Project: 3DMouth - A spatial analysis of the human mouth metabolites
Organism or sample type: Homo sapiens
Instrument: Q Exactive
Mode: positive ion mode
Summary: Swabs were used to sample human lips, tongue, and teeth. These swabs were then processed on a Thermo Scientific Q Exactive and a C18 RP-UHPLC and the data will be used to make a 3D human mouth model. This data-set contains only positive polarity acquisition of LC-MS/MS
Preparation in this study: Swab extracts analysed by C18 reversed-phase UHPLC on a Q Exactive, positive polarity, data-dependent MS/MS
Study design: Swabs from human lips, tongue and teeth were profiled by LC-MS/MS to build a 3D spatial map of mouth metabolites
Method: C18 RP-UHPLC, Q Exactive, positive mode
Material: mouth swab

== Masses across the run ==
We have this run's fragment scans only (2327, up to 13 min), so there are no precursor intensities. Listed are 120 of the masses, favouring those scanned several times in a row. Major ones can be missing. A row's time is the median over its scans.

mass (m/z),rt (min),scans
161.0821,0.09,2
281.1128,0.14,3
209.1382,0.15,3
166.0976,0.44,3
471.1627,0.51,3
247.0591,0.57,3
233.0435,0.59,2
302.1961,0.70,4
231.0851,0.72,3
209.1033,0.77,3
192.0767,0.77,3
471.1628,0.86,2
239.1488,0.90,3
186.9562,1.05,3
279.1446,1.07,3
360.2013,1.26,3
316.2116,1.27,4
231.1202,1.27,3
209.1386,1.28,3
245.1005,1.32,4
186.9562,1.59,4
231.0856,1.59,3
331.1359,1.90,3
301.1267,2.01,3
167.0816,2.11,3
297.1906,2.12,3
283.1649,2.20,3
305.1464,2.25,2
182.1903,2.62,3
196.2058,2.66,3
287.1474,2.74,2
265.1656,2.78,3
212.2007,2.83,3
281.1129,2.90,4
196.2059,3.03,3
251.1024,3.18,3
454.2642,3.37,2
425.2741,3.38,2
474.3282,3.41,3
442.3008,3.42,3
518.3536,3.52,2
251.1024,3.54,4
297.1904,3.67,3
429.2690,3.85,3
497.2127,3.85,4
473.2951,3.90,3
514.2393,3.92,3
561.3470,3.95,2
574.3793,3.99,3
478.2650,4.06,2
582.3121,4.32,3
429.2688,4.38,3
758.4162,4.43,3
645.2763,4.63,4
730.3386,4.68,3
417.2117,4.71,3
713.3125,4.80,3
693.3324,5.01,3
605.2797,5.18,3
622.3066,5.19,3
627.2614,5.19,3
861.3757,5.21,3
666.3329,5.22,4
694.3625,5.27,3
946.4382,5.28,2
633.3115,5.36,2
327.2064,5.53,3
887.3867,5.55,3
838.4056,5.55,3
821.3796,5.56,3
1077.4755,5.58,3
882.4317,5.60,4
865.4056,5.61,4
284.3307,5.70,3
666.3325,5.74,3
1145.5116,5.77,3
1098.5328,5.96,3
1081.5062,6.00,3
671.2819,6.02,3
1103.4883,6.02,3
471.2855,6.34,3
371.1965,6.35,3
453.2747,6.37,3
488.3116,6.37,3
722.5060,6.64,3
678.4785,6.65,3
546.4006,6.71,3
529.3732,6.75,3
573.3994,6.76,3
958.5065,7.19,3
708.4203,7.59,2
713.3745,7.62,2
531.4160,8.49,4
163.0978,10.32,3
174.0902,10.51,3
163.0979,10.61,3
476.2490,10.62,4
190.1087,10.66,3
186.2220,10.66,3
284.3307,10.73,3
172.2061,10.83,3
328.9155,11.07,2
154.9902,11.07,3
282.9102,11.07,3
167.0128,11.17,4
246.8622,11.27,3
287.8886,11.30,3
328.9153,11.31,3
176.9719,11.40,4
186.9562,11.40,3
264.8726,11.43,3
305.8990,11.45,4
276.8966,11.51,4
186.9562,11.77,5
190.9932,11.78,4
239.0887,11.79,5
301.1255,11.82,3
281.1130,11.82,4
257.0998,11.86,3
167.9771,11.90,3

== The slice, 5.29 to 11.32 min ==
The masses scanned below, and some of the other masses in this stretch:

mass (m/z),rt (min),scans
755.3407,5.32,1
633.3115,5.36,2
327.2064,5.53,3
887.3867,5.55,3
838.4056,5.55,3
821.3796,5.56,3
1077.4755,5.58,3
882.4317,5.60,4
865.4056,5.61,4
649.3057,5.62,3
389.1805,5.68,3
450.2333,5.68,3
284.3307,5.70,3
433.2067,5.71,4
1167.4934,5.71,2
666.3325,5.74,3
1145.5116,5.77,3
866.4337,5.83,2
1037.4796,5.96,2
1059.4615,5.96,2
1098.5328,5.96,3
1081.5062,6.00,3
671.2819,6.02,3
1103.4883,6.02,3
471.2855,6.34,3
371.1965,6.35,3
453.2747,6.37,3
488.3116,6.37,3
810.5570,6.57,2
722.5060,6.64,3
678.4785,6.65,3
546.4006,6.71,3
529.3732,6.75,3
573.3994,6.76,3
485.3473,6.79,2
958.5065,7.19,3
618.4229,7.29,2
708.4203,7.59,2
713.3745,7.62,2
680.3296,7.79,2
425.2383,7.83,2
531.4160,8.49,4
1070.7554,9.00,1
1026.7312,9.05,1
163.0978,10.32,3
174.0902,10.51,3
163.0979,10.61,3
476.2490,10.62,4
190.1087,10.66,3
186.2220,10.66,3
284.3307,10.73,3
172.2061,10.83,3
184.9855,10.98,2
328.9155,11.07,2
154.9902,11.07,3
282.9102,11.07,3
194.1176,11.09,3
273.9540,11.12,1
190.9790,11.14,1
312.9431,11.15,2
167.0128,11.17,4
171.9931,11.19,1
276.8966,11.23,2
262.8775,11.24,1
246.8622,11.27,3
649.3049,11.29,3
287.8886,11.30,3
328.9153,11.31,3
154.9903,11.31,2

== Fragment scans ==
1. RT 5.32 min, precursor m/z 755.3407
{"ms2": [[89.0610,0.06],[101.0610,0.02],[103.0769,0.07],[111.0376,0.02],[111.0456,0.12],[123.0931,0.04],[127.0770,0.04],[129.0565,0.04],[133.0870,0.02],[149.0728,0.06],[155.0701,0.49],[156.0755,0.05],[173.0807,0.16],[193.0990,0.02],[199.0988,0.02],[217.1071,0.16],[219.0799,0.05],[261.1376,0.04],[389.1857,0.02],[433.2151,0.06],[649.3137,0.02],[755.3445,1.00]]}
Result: By mass alone: 127.0770 C7H11O2+, 123.0931 C7H11N2+, 111.0456 C6H7O2+, 103.0769 C5H11O2+, 89.0610 C4H9O2+.

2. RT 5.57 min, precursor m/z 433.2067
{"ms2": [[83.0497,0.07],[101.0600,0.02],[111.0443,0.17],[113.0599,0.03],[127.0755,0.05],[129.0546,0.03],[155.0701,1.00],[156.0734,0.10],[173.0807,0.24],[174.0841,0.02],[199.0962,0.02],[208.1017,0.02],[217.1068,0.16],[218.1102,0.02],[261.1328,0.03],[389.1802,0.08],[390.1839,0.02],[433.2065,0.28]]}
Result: [M+H]+ of C20H32O10; best candidate, uncertain: 1,4,7,14,17,20-hexaoxacyclohexacosane-8,13,21,26-tetrone, O=C1CCCCC(=O)OCCOCCOC(=O)CCCCC(=O)OCCOCCO1. (p = 0.67). Class: Carboxylic acids and derivatives.
Chance of each structure for C20H32O10 [M+H]+: 67% 1,4,7,14,17,20-hexaoxacyclohexacosane-8,13,21,26-tetrone, O=C1CCCCC(=O)OCCOCCOC(=O)CCCCC(=O)OCCOCCO1 | 33% none of these
Annotated peaks: 83.0497 C5H7O+ | 111.0443 C6H7O2+ | 127.0755 C7H11O2+ | 217.1068 C10H17O5+ | 389.1802 C18H29O9+ (loss of C2H4O) | 433.2065 C20H33O10+ (precursor)

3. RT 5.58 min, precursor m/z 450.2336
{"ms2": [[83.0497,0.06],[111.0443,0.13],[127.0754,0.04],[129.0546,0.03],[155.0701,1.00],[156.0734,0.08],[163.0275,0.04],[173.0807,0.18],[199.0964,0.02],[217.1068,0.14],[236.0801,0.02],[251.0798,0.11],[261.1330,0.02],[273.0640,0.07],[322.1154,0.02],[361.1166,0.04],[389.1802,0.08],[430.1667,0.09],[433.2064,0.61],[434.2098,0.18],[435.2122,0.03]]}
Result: [M+NH4]+ of C20H32O10, probably 1,4,7,14,17,20-hexaoxacyclohexacosane-8,13,21,26-tetrone, O=C1CCCCC(=O)OCCOCCOC(=O)CCCCC(=O)OCCOCCO1. (p = 0.73). Class: Carboxylic acids and derivatives.
Chance of each structure for C20H32O10 [M+NH4]+: 73% 1,4,7,14,17,20-hexaoxacyclohexacosane-8,13,21,26-tetrone, O=C1CCCCC(=O)OCCOCCOC(=O)CCCCC(=O)OCCOCCO1 | 27% none of these
Annotated peaks: 83.0497 C5H7O+ | 111.0443 C6H7O2+ | 127.0754 C7H11O2+ | 217.1068 C10H17O5+ | 389.1802 C18H29O9+ (loss of C2H7NO) | 433.2064 C20H33O10+ (loss of NH3)

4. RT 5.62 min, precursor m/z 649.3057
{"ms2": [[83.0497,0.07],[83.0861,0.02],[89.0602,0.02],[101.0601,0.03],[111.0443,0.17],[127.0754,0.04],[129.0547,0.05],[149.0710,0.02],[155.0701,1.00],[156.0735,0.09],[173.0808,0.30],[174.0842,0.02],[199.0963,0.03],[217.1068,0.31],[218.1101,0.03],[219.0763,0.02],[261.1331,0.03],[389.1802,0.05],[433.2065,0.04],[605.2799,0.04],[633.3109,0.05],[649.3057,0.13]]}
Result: Ion formula probably C30H49O15+. (p = 0.66).
Chance of each structure for C30H48O15 [M+H]+: 22% O=C1CCCCC(=O)OCCOCCOC(=O)CCCCC(=O)OCCOCCOC(=O)CCCCC(=O)OCCOCCO1 (in silico) | 78% none of these
Annotated peaks: 83.0497 C5H7O+ | 111.0443 C6H7O2+ | 127.0754 C7H11O2+ | 129.0547 C6H9O3+ | 217.1068 C10H17O5+ | 389.1802 C18H29O9+ | 649.3057 C30H49O15+ (precursor)

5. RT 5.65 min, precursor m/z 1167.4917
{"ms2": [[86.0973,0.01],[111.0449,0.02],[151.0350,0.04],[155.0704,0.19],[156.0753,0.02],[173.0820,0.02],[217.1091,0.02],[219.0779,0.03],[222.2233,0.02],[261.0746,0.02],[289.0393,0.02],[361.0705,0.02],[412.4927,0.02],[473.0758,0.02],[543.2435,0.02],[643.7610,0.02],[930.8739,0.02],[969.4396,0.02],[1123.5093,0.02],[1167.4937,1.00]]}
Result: Precursor loses CO2 to 1123.5093. By mass alone: 86.0973 C5H12N+.

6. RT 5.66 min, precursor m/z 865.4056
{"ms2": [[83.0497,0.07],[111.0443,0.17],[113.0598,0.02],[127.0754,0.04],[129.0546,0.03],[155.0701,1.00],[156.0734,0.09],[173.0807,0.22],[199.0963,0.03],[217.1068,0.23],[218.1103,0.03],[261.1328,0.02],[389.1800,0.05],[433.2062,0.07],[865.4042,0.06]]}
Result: Ion formula probably C40H65O20+. (p = 0.81).
Annotated peaks: 83.0497 C5H7O+ | 111.0443 C6H7O2+ | 127.0754 C7H11O2+ | 217.1068 C10H17O5+ | 389.1800 C18H29O9+ | 433.2062 C20H33O10+ | 865.4042 C40H65O20+ (precursor)

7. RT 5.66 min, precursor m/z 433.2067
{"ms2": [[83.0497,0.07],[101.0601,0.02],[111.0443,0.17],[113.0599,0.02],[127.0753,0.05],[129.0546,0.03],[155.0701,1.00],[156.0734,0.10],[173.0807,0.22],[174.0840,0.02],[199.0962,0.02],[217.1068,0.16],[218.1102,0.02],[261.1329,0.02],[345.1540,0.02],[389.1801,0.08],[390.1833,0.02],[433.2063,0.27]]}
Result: [M+H]+ of C20H32O10; best candidate, uncertain: 1,4,7,14,17,20-hexaoxacyclohexacosane-8,13,21,26-tetrone, O=C1CCCCC(=O)OCCOCCOC(=O)CCCCC(=O)OCCOCCO1. (p = 0.67). Class: Carboxylic acids and derivatives.
Chance of each structure for C20H32O10 [M+H]+: 67% 1,4,7,14,17,20-hexaoxacyclohexacosane-8,13,21,26-tetrone, O=C1CCCCC(=O)OCCOCCOC(=O)CCCCC(=O)OCCOCCO1 | 33% none of these
Annotated peaks: 83.0497 C5H7O+ | 111.0443 C6H7O2+ | 127.0753 C7H11O2+ | 217.1068 C10H17O5+ | 389.1801 C18H29O9+ (loss of C2H4O) | 433.2063 C20H33O10+ (precursor)

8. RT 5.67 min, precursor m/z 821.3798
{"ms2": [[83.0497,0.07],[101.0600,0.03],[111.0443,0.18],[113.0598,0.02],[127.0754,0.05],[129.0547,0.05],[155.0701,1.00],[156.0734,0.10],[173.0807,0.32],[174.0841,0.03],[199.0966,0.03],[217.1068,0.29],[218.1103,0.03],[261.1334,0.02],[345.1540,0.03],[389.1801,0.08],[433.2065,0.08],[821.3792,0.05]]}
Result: Ion formula probably C38H61O19+. (p = 0.58).
Chance of each structure for C38H60O19 [M+H]+: 18% O=C1CCCCC(=O)OCCOCCOC(=O)CCCCC(=O)OCCOC(=O)CCCCC(=O)OCCOCCOC(=O)CCCCC(=O)OCCOCCO1 (in silico) | 82% none of these
Annotated peaks: 83.0497 C5H7O+ | 111.0443 C6H7O2+ | 127.0754 C7H11O2+ | 129.0547 C6H9O3+ | 217.1068 C10H17O5+ | 389.1801 C18H29O9+ | 433.2065 C20H33O10+ | 821.3792 C38H61O19+ (precursor)

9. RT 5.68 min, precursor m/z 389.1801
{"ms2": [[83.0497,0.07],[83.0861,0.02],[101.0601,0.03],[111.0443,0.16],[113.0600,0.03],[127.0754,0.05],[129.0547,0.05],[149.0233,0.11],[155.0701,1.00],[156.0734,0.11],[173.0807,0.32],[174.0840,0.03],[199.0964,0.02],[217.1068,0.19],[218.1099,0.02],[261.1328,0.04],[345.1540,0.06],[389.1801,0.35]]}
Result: [M+H]+ of C18H28O9; best candidate, uncertain: 1,4,7,14,17-pentaoxacyclotricosane-8,13,18,23-tetrone, O=C1CCCCC(=O)OCCOC(=O)CCCCC(=O)OCCOCCO1. (p = 0.65).
Chance of each structure for C18H28O9 [M+H]+: 65% 1,4,7,14,17-pentaoxacyclotricosane-8,13,18,23-tetrone, O=C1CCCCC(=O)OCCOC(=O)CCCCC(=O)OCCOCCO1 | 35% none of these
Annotated peaks: 83.0497 C5H7O+ | 111.0443 C6H7O2+ | 127.0754 C7H11O2+ | 129.0547 C6H9O3+ | 149.0233 C8H5O3+ | 217.1068 C10H17O5+ (loss of C8H12O4) | 345.1540 C16H25O8+ (loss of C2H4O) | 389.1801 C18H29O9+ (precursor)

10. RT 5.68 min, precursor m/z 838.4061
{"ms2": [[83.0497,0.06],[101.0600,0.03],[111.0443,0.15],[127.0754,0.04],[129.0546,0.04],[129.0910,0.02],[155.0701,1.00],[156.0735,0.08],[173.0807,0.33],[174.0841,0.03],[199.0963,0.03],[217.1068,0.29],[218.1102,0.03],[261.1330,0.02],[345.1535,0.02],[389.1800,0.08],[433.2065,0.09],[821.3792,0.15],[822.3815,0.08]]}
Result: C38H64NO19+; most likely C38H60O19 as [M+NH4]+. No structure assigned. (p = 0.89).
Annotated peaks: 83.0497 C5H7O+ | 111.0443 C6H7O2+ | 129.0546 C6H9O3+ | 217.1068 C10H17O5+ | 389.1800 C18H29O9+ | 433.2065 C20H33O10+ | 821.3792 C38H61O19+ (loss of NH3) | 822.3815 C37H60NO19+ (loss of CH4)

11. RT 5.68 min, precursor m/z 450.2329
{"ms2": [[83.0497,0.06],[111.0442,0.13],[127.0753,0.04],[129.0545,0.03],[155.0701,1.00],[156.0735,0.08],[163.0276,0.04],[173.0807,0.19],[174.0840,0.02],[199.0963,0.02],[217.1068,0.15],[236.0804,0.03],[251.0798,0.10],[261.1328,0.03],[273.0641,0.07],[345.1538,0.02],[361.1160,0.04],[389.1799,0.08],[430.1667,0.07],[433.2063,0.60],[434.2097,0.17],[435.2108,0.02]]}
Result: [M+NH4]+ of C20H32O10, probably 1,4,7,14,17,20-hexaoxacyclohexacosane-8,13,21,26-tetrone, O=C1CCCCC(=O)OCCOCCOC(=O)CCCCC(=O)OCCOCCO1. (p = 0.73). Class: Carboxylic acids and derivatives.
Chance of each structure for C20H32O10 [M+NH4]+: 73% 1,4,7,14,17,20-hexaoxacyclohexacosane-8,13,21,26-tetrone, O=C1CCCCC(=O)OCCOCCOC(=O)CCCCC(=O)OCCOCCO1 | 27% none of these
Annotated peaks: 83.0497 C5H7O+ | 111.0442 C6H7O2+ | 127.0753 C7H11O2+ | 217.1068 C10H17O5+ | 389.1799 C18H29O9+ (loss of C2H7NO) | 433.2063 C20H33O10+ (loss of NH3)

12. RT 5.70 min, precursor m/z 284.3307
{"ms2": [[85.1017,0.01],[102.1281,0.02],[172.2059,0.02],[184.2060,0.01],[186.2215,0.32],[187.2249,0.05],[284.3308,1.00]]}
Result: Ion formula probably C19H42N+. (p = 0.77).
Annotated peaks: 102.1281 C6H16N+ (loss of C13H26) | 172.2059 C11H26N+ (loss of C8H16) | 186.2215 C12H28N+ (loss of C7H14) | 284.3308 C19H42N+ (precursor)

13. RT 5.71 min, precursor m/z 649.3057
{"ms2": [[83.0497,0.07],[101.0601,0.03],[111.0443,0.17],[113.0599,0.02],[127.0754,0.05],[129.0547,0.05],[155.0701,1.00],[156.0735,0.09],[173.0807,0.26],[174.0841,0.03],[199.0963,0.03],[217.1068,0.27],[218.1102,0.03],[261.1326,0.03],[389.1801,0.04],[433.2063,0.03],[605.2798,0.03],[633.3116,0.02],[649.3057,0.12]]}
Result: Ion formula probably C30H49O15+. (p = 0.66).
Chance of each structure for C30H48O15 [M+H]+: 22% O=C1CCCCC(=O)OCCOCCOC(=O)CCCCC(=O)OCCOCCOC(=O)CCCCC(=O)OCCOCCO1 (in silico) | 78% none of these
Annotated peaks: 83.0497 C5H7O+ | 111.0443 C6H7O2+ | 127.0754 C7H11O2+ | 129.0547 C6H9O3+ | 217.1068 C10H17O5+ | 389.1801 C18H29O9+ | 649.3057 C30H49O15+ (precursor)

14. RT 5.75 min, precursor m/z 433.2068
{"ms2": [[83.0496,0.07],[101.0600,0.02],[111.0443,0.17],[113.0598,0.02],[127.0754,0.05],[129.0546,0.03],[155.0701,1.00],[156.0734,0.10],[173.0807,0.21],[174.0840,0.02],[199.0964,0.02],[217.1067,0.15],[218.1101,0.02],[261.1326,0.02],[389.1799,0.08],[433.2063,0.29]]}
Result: [M+H]+ of C20H32O10; best candidate, uncertain: 1,4,7,14,17,20-hexaoxacyclohexacosane-8,13,21,26-tetrone, O=C1CCCCC(=O)OCCOCCOC(=O)CCCCC(=O)OCCOCCO1. (p = 0.67). Class: Carboxylic acids and derivatives.
Chance of each structure for C20H32O10 [M+H]+: 67% 1,4,7,14,17,20-hexaoxacyclohexacosane-8,13,21,26-tetrone, O=C1CCCCC(=O)OCCOCCOC(=O)CCCCC(=O)OCCOCCO1 | 33% none of these
Annotated peaks: 83.0496 C5H7O+ | 111.0443 C6H7O2+ | 127.0754 C7H11O2+ | 217.1067 C10H17O5+ | 389.1799 C18H29O9+ (loss of C2H4O) | 433.2063 C20H33O10+ (precursor)

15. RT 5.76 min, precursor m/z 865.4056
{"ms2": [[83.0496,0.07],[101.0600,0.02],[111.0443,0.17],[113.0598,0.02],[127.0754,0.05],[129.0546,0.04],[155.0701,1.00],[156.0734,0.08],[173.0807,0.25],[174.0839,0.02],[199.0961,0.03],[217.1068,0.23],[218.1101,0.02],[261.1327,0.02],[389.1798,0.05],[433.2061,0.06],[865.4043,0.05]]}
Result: Ion formula probably C40H65O20+. (p = 0.81).
Annotated peaks: 83.0496 C5H7O+ | 111.0443 C6H7O2+ | 127.0754 C7H11O2+ | 217.1068 C10H17O5+ | 389.1798 C18H29O9+ | 433.2061 C20H33O10+ | 865.4043 C40H65O20+ (precursor)

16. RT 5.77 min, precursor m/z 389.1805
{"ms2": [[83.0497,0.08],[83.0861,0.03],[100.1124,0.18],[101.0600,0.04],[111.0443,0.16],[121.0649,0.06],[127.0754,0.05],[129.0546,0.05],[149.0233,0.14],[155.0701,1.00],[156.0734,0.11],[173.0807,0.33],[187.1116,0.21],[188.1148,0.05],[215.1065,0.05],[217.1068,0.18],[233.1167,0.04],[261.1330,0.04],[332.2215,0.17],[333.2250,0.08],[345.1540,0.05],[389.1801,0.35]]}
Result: [M+H]+ of C18H28O9; a weak lead is 1,4,7,14,17-pentaoxacyclotricosane-8,13,18,23-tetrone, O=C1CCCCC(=O)OCCOC(=O)CCCCC(=O)OCCOCCO1 or something close to it. (p = 0.50).
Chance of each structure: 22% 1,4,7,14,17-pentaoxacyclotricosane-8,13,18,23-tetrone, O=C1CCCCC(=O)OCCOC(=O)CCCCC(=O)OCCOCCO1 as [M+H]+ | 5% O=C(O)CCCCC(=O)OCCOCCOCCOC(=O)CCCCC(=O)O as [M+H-H2O]+ | 73% none of these
Annotated peaks: 83.0497 C5H7O+ | 111.0443 C6H7O2+ | 121.0649 C8H9O+ | 127.0754 C7H11O2+ | 129.0546 C6H9O3+ | 149.0233 C8H5O3+ | 187.1116 C13H15O+ | 217.1068 C10H17O5+ (loss of C8H12O4) | 345.1540 C16H25O8+ (loss of C2H4O) | 389.1801 C18H29O9+ (precursor)

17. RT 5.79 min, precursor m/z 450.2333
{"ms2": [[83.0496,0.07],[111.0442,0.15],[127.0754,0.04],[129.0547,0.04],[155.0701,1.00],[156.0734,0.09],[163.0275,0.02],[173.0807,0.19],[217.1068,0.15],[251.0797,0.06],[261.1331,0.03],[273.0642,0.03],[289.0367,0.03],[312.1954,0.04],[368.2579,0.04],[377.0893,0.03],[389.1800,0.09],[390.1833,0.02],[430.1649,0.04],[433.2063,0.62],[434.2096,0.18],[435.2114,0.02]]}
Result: [M+NH4]+ of C20H32O10, probably 1,4,7,14,17,20-hexaoxacyclohexacosane-8,13,21,26-tetrone, O=C1CCCCC(=O)OCCOCCOC(=O)CCCCC(=O)OCCOCCO1. (p = 0.73). Class: Carboxylic acids and derivatives.
Chance of each structure for C20H32O10 [M+NH4]+: 73% 1,4,7,14,17,20-hexaoxacyclohexacosane-8,13,21,26-tetrone, O=C1CCCCC(=O)OCCOCCOC(=O)CCCCC(=O)OCCOCCO1 | 27% none of these
Annotated peaks: 83.0496 C5H7O+ | 111.0442 C6H7O2+ | 217.1068 C10H17O5+ | 389.1800 C18H29O9+ (loss of C2H7NO) | 433.2063 C20H33O10+ (loss of NH3)

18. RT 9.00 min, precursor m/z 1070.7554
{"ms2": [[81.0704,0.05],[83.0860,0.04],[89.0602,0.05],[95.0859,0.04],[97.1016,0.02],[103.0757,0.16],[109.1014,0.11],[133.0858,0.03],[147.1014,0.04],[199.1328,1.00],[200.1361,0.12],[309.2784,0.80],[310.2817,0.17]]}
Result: By mass alone: 109.1014 C8H13+, 89.0602 C4H9O2+.

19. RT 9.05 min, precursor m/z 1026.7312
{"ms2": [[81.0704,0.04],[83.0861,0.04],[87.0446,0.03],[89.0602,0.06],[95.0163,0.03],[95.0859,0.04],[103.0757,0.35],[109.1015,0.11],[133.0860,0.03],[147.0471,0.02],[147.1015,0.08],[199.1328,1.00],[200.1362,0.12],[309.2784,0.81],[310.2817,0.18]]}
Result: By mass alone: 109.1015 C8H13+, 89.0602 C4H9O2+.

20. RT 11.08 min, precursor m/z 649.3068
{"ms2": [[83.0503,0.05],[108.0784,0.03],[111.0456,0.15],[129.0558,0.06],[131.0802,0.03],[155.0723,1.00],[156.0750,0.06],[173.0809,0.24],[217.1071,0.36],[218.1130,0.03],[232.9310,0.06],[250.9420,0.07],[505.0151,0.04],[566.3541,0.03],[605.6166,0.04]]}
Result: Ion formula probably C30H49O15+. This ion alone may not settle the call. Some main peaks are unassigned, so the spectrum may be mixed.

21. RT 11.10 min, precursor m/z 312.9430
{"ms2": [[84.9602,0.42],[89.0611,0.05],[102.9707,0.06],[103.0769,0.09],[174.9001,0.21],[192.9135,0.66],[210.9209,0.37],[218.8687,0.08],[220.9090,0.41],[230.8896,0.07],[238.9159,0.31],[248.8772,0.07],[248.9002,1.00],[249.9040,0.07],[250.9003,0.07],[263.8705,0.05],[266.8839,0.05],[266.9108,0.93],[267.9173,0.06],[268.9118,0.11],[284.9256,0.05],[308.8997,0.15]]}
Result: Reads as inorganic or metal-containing ion. (p = 0.80)

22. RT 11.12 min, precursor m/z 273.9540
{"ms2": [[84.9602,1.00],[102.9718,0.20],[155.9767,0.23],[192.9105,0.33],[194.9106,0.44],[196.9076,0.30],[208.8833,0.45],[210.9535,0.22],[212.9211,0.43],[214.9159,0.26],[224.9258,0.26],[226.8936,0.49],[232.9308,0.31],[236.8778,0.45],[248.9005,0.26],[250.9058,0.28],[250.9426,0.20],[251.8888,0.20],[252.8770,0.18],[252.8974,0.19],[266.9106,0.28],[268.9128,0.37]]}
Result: Reads as inorganic or metal-containing ion. (p = 0.80)

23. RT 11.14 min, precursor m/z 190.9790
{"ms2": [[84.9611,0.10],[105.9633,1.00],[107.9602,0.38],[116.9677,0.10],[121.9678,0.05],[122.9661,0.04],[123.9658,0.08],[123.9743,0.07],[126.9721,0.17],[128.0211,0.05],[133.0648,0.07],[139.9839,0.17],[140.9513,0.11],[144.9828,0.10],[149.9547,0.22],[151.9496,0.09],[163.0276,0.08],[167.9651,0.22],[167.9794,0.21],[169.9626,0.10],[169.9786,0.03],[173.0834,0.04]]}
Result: Reads as inorganic or metal-containing ion. (p = 0.80)

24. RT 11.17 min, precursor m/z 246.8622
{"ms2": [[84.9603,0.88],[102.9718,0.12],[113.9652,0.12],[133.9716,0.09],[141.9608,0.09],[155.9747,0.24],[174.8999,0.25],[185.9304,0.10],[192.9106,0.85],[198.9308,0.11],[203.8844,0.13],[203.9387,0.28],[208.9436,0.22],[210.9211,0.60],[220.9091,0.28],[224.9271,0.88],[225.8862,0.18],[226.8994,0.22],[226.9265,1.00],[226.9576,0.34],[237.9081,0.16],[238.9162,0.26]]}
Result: Reads as inorganic or metal-containing ion. (p = 0.80)

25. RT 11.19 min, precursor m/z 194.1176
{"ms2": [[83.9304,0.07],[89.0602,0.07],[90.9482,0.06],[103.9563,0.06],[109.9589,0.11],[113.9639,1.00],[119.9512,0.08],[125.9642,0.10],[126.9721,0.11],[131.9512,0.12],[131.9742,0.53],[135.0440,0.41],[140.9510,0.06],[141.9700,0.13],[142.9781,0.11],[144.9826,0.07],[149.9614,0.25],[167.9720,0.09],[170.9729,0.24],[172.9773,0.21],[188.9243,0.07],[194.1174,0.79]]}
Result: Ion formula probably C11H16NO2+. Some main peaks are unassigned, so the spectrum may be mixed.

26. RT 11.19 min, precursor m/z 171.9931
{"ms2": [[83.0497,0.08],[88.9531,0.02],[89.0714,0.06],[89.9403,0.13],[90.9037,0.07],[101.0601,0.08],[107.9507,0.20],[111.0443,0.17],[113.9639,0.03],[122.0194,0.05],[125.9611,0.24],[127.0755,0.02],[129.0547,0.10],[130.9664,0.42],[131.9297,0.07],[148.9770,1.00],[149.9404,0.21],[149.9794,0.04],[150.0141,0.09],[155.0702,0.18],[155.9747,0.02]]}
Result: Reads as inorganic or metal-containing ion. (p = 0.80)

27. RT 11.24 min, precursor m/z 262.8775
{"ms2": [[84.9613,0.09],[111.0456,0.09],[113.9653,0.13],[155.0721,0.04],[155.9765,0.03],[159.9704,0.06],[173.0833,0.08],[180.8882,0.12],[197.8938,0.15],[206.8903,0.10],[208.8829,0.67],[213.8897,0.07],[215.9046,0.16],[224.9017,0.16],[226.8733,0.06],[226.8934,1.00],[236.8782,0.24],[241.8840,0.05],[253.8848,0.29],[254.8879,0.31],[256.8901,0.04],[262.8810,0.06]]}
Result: Reads as inorganic or metal-containing ion. (p = 0.80)

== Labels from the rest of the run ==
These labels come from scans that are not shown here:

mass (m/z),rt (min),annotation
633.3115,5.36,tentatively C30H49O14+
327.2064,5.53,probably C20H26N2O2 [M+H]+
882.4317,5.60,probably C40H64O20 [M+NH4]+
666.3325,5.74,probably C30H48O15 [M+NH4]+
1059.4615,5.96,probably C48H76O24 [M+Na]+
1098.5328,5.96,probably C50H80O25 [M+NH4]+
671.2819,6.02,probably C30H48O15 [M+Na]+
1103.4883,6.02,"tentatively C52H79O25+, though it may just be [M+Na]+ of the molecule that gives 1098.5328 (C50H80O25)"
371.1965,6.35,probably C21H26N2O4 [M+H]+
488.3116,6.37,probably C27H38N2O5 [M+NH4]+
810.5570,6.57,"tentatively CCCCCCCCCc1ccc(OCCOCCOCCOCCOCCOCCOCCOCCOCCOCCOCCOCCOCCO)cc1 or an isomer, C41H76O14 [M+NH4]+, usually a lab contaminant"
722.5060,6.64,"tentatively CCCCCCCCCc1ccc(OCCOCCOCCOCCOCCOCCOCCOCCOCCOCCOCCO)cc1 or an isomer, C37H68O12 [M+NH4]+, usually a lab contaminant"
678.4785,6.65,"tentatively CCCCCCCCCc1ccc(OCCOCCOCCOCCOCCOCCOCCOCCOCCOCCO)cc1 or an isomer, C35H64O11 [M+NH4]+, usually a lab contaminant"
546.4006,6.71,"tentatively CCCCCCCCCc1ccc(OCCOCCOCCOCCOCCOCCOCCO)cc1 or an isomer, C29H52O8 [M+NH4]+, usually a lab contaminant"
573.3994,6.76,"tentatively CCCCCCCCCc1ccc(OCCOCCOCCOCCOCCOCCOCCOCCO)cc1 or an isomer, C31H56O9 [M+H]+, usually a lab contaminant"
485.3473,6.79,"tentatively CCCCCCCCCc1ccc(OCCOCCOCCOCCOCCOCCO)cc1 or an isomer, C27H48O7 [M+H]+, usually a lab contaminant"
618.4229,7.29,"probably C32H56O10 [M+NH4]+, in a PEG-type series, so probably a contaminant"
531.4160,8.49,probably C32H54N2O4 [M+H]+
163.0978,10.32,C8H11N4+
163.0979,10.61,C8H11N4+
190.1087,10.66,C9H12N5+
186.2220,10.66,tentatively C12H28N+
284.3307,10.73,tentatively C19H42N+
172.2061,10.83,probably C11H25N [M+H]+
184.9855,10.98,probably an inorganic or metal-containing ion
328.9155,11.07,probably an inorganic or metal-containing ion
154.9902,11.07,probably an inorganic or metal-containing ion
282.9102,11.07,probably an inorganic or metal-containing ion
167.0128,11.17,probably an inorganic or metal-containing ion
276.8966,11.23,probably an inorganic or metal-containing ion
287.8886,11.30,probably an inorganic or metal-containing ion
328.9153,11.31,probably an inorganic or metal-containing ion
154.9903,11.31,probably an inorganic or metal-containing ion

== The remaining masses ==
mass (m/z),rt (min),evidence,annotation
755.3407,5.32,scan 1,no label
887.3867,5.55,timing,probably [M+Na]+ of the molecule that gives 882.4317 (C40H64O20)
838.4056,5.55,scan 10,probably C38H60O19 [M+NH4]+
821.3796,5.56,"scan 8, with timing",probably [M+H]+ of the molecule that gives 838.4056 (C38H60O19)
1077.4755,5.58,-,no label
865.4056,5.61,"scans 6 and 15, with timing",probably [M+H]+ of the molecule that gives 882.4317 (C40H64O20)
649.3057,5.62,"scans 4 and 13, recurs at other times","tentatively C30H49O15+ (perhaps background, or a peak's tail)"
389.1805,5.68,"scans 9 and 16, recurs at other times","tentatively 1,4,7,14,17-pentaoxacyclotricosane-8,13,18,23-tetrone, C18H28O9 [M+H]+, usually a lab contaminant (perhaps background, or a peak's tail)"
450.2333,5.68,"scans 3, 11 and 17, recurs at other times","likely 1,4,7,14,17,20-hexaoxacyclohexacosane-8,13,21,26-tetrone, C20H32O10 [M+NH4]+, usually a lab contaminant (perhaps background, or a peak's tail)"
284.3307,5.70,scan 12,tentatively C19H42N+
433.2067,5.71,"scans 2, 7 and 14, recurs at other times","tentatively 1,4,7,14,17,20-hexaoxacyclohexacosane-8,13,21,26-tetrone, C20H32O10 [M+H]+, usually a lab contaminant (perhaps background, or a peak's tail)"
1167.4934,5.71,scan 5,no label
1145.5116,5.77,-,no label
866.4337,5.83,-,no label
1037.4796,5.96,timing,probably [M+H]+ of the molecule that gives 1059.4615 (C48H76O24)
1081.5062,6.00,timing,probably [M+H]+ of the molecule that gives 1098.5328 (C50H80O25)
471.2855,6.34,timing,probably [M+H]+ of the molecule that gives 488.3116 (C27H38N2O5)
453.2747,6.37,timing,probably [M+H-H2O]+ of the molecule that gives 488.3116 (C27H38N2O5)
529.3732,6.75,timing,"probably [M+H]+ of the molecule that gives 546.4006 (tentatively CCCCCCCCCc1ccc(OCCOCCOCCOCCOCCOCCOCCO)cc1 or an isomer), usually a lab contaminant"
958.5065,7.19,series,"likely a PEG-type polymer or detergent, one of a series with steps of C2H4O"
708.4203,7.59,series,"likely a PEG-type polymer or detergent, one of a series with steps of C2H4O"
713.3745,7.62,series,"likely a PEG-type polymer or detergent, one of a series with steps of C2H4O"
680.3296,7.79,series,"likely a PEG-type polymer or detergent, one of a series with steps of C2H4O"
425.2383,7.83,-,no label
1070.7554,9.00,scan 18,no label
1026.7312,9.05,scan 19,no label
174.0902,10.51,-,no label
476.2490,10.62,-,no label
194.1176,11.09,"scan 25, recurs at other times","tentatively C11H16NO2+ (the spectrum may be mixed) (perhaps background, or a peak's tail)"
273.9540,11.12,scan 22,probably an inorganic or metal-containing ion
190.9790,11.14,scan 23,probably an inorganic or metal-containing ion
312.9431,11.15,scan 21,probably an inorganic or metal-containing ion
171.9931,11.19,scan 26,probably an inorganic or metal-containing ion
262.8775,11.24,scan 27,probably an inorganic or metal-containing ion
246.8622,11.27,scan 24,probably an inorganic or metal-containing ion
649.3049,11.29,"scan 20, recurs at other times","tentatively C30H49O15+ (the spectrum may be mixed) (perhaps background, or a peak's tail)"

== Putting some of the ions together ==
- At 5.55 min, 2 masses probably come from one molecule, C38H60O19: 838.4056 [M+NH4]+ and 821.3796 [M+H]+.
- At 5.60 min, 3 masses probably come from one molecule, C40H64O20: 882.4317 [M+NH4]+, 865.4056 [M+H]+ and 887.3867 [M+Na]+.
- At 5.96 min, 2 masses probably come from one molecule, C48H76O24: 1059.4615 [M+Na]+ and 1037.4796 [M+H]+.
- At 5.96 min, 2 masses probably come from one molecule, C50H80O25: 1098.5328 [M+NH4]+ and 1081.5062 [M+H]+.
- At 6.37 min, 3 masses probably come from one molecule, C27H38N2O5: 488.3116 [M+NH4]+, 471.2855 [M+H]+ and 453.2747 [M+H-H2O]+.
- At 6.71 min, 2 masses probably come from one molecule, tentatively CCCCCCCCCc1ccc(OCCOCCOCCOCCOCCOCCOCCO)cc1 or an isomer (C29H52O8), usually a lab contaminant: 546.4006 [M+NH4]+ and 529.3732 [M+H]+.